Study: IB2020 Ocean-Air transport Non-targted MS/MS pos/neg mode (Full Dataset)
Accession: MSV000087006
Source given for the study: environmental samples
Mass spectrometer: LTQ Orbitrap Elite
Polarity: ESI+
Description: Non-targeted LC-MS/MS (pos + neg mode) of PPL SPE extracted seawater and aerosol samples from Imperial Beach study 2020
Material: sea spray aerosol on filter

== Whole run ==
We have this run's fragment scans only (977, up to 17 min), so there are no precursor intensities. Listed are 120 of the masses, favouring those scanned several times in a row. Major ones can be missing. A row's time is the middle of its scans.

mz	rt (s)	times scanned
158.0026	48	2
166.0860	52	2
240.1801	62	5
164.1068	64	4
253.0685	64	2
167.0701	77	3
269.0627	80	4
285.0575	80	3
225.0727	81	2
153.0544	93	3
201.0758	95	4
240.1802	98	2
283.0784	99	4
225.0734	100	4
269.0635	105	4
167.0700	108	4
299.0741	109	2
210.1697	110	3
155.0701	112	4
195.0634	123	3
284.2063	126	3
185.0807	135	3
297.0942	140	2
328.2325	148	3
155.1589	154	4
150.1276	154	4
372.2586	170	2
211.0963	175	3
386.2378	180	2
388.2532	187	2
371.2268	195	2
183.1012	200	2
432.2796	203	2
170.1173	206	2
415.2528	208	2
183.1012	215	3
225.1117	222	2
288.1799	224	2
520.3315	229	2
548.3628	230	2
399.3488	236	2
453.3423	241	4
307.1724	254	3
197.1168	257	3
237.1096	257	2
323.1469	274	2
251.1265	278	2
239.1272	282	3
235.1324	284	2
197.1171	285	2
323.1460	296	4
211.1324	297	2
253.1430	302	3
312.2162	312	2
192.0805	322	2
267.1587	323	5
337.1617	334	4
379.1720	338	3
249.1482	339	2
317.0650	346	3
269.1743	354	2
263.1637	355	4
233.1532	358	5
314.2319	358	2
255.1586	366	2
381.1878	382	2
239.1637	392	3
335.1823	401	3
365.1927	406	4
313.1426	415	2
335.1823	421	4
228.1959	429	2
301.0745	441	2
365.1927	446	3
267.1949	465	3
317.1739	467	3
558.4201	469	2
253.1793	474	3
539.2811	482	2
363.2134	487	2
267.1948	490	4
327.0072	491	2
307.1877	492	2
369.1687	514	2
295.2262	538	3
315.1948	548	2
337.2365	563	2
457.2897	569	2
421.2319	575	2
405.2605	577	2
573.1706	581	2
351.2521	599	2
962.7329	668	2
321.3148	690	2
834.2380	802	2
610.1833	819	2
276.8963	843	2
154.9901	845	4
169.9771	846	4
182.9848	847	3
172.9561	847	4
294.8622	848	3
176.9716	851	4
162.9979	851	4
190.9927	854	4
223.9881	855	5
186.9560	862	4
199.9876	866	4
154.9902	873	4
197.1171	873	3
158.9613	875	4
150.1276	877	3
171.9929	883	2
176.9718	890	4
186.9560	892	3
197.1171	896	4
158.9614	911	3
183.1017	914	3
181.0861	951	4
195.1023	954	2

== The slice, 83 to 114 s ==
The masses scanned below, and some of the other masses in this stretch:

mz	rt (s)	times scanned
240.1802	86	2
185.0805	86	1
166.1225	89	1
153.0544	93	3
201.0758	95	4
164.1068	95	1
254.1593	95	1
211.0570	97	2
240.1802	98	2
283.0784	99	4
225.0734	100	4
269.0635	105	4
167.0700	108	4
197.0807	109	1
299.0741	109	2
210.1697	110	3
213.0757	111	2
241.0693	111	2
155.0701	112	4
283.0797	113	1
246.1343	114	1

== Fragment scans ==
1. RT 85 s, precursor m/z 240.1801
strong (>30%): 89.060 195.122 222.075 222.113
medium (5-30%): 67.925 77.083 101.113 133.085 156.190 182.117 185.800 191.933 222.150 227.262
The ion is C10H26NO5+. This scan alone may not settle the call.

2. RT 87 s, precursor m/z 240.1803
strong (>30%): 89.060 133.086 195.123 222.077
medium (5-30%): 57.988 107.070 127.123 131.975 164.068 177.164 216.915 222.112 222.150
The ion is C10H26NO5+. This scan alone may not settle the call.

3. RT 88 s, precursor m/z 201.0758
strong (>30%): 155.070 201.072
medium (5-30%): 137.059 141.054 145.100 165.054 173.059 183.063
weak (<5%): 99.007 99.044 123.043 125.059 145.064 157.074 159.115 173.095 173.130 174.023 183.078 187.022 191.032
Losses from the precursor: 2 H2O to 165.054, CH2O2 to 155.070, C2H4O2 to 141.054, CH2O2 + H2O to 137.059. Ranked ion formulas (unconfirmed): C9H13O5+ 0.86. The first would be C9H12O5 as [M+H]+. If C9H13O5+: assigned product ions: 165.054 C9H9O3+, 155.070 C8H11O3+, 141.054 C7H9O3+, 137.059 C8H9O2+, 125.059 C7H9O2+, 123.043 C7H7O2+, 99.044 C5H7O2+, 99.007 C4H3O3+.

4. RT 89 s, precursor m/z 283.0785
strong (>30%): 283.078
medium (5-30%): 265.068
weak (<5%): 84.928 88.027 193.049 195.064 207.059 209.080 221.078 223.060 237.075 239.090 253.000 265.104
Tentative composition C11H16NaO7+. This scan alone may not settle the call.
Fragment ions:
  193.049: C10H9O4+
  209.080: C11H13O4+
  221.078: C10H14NaO4+
  223.060: C11H11O5+
  265.068: C11H14NaO6+
  283.078: C11H16NaO7+ precursor

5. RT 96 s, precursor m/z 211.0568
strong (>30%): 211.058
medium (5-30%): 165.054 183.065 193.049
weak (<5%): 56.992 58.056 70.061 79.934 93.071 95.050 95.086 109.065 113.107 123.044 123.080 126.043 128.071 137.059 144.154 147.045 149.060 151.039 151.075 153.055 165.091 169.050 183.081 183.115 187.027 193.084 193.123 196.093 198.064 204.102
Low-mass fragments fit 109.065 C7H9O+.

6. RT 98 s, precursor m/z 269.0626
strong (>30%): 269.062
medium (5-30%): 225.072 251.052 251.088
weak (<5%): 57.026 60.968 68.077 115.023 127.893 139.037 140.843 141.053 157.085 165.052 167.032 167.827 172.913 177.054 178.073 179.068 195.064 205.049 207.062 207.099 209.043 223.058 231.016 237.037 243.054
Ion C10H14NaO7+, likely [M+Na]+ of C10H14O7; structure open.
Fragment ions:
  157.085: C8H13O3+
  165.052: C7H10NaO3+
  167.032: C8H7O4+
  177.054: C10H9O3+
  179.068: C8H12NaO3+
  195.064: C10H11O4+
  207.062: C9H12NaO4+
  225.072: C9H14NaO5+
  237.037: C9H10NaO6+
  251.052: C10H12NaO6+
  269.062: C10H14NaO7+ precursor

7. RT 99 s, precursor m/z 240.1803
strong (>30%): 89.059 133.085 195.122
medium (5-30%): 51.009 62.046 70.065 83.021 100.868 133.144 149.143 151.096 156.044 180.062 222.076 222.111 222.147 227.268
The ion is C10H26NO5+. This scan alone may not settle the call.
Fragment ions:
  89.059: C4H9O2+
  151.096: C6H15O4+
  195.122: C8H19O5+

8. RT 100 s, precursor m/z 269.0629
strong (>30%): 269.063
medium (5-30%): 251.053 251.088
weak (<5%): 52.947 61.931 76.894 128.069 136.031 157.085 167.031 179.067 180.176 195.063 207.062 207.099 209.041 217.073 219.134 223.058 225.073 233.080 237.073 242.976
Ion C10H14NaO7+, likely [M+Na]+ of C10H14O7; structure open.

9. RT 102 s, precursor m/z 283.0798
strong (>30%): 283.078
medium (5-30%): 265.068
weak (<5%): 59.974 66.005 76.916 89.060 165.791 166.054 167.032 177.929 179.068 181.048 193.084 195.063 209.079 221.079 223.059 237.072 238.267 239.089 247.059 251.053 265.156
Losses from the precursor: H2O to 265.068, CH4O to 251.053, 2 H2O to 247.059, CO2 to 239.089. Low-mass fragments fit 89.060 C4H9O2+. Ranked ion formulas (unconfirmed): C12H12N4NaO3+ 0.14.

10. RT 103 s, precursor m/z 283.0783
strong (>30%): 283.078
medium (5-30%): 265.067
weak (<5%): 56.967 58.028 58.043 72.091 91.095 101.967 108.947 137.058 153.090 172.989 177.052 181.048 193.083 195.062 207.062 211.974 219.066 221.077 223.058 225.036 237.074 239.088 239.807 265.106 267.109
Ion C11H16NaO7+, likely [M+Na]+ of C11H16O7; structure open.
Fragment ions:
  137.058: C6H10NaO2+
  153.090: C9H13O2+
  177.052: C8H10NaO3+
  193.083: C9H14NaO3+
  195.062: C8H12NaO4+
  207.062: C9H12NaO4+
  221.077: C10H14NaO4+
  223.058: C11H11O5+
  225.036: C8H10NaO6+
  237.074: C10H14NaO5+
  239.088: C10H16NaO5+
  265.067: C11H14NaO6+
  283.078: C11H16NaO7+ precursor

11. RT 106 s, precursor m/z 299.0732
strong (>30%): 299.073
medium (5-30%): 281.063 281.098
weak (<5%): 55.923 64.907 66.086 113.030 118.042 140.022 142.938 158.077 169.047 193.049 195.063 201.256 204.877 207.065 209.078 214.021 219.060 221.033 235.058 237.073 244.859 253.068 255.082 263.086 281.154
The ion is C11H16NaO8+.
Fragment ions:
  118.042: C8H6O+•
  169.047: C6H10NaO4+
  193.049: C10H9O4+
  195.063: C8H12NaO4+
  207.065: C11H11O4+
  209.078: C9H14NaO4+
  235.058: C10H12NaO5+
  237.073: C10H14NaO5+
  253.068: C10H14NaO6+
  281.063: C11H14NaO7+
  299.073: C11H16NaO8+ precursor

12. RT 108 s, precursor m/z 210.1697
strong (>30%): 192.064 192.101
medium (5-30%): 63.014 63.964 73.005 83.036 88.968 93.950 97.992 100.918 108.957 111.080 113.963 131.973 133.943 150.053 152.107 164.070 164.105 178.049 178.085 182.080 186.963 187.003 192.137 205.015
Tentative composition C9H24NO4+. This ion alone may not settle the call.

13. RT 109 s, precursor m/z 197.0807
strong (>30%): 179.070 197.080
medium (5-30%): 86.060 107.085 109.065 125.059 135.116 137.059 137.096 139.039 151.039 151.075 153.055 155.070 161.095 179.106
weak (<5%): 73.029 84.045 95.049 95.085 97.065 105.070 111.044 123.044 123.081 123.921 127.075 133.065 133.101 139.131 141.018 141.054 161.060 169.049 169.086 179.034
Ion C10H13O4+, likely [M+H]+ of C10H12O4; structure open.
Possible structures for C10H12O4 [M+H]+ (probability):
  beta-Hydroxypropiovanillone, COc1cc(C(=O)CCO)ccc1O: 9%
  2,4'-dihydroxy-3'-methoxypropiophenone, COc1cc(C(=O)C(C)O)ccc1O: 4%
  something else: 87%
Fragment ions:
  73.029: C3H5O2+
  95.049: C6H7O+
  95.085: C7H11+
  97.065: C6H9O+
  105.070: C8H9+
  107.085: C8H11+
  109.065: C7H9O+
  111.044: C6H7O2+
  123.044: C7H7O2+
  123.081: C8H11O+
  125.059: C7H9O2+
  127.075: C7H11O2+
  133.065: C9H9O+
  137.059: C8H9O2+
  139.039: C7H7O3+
  141.018: C6H5O4+
  141.054: C7H9O3+
  151.039: C8H7O3+
  151.075: C9H11O2+
  153.055: C8H9O3+
  155.070: C8H11O3+
  161.060: C10H9O2+
  169.049: C8H9O4+
  169.086: C9H13O3+
  179.070: C10H11O3+
  197.080: C10H13O4+ precursor

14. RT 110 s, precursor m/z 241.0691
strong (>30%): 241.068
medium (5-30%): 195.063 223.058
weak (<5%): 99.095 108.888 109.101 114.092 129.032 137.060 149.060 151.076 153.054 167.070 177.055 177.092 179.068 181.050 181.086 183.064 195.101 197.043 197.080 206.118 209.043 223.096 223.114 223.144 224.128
Losses from the precursor: H2O to 223.058, CH2O2 to 195.063. Low-mass fragments fit 167.070 C9H11O3+, 153.054 C8H9O3+. Ranked ion formulas (unconfirmed): C10H10N4NaO2+ 0.23; C5H14N4O5P+ 0.08.

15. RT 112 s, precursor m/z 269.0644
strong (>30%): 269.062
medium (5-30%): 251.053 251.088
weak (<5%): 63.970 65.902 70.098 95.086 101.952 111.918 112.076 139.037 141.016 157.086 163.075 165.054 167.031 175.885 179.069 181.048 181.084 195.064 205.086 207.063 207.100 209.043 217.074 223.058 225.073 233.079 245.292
Losses from the precursor: H2O to 251.053, CO2 to 225.073, CH2O2 to 223.058, C2H4O2 to 209.043. Low-mass fragments fit 157.086 C8H13O3+.

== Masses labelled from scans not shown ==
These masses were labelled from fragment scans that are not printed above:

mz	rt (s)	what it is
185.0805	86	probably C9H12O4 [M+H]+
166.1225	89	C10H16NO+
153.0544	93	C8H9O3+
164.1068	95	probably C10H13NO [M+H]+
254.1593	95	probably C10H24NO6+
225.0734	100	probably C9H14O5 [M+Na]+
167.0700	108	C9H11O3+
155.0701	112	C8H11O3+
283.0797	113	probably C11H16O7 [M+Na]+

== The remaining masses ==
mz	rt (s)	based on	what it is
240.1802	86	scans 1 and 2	probably C10H26NO5+
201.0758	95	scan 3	unassigned
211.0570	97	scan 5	unassigned
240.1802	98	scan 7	probably C10H26NO5+, in a PEG-type series, so probably a contaminant
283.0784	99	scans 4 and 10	probably C11H16O7 [M+Na]+
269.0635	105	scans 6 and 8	probably C10H14O7 [M+Na]+
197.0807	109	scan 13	probably C10H12O4 [M+H]+
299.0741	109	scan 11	C11H16NaO8+
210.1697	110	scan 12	tentatively C9H24NO4+
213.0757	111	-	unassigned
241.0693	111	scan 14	unassigned
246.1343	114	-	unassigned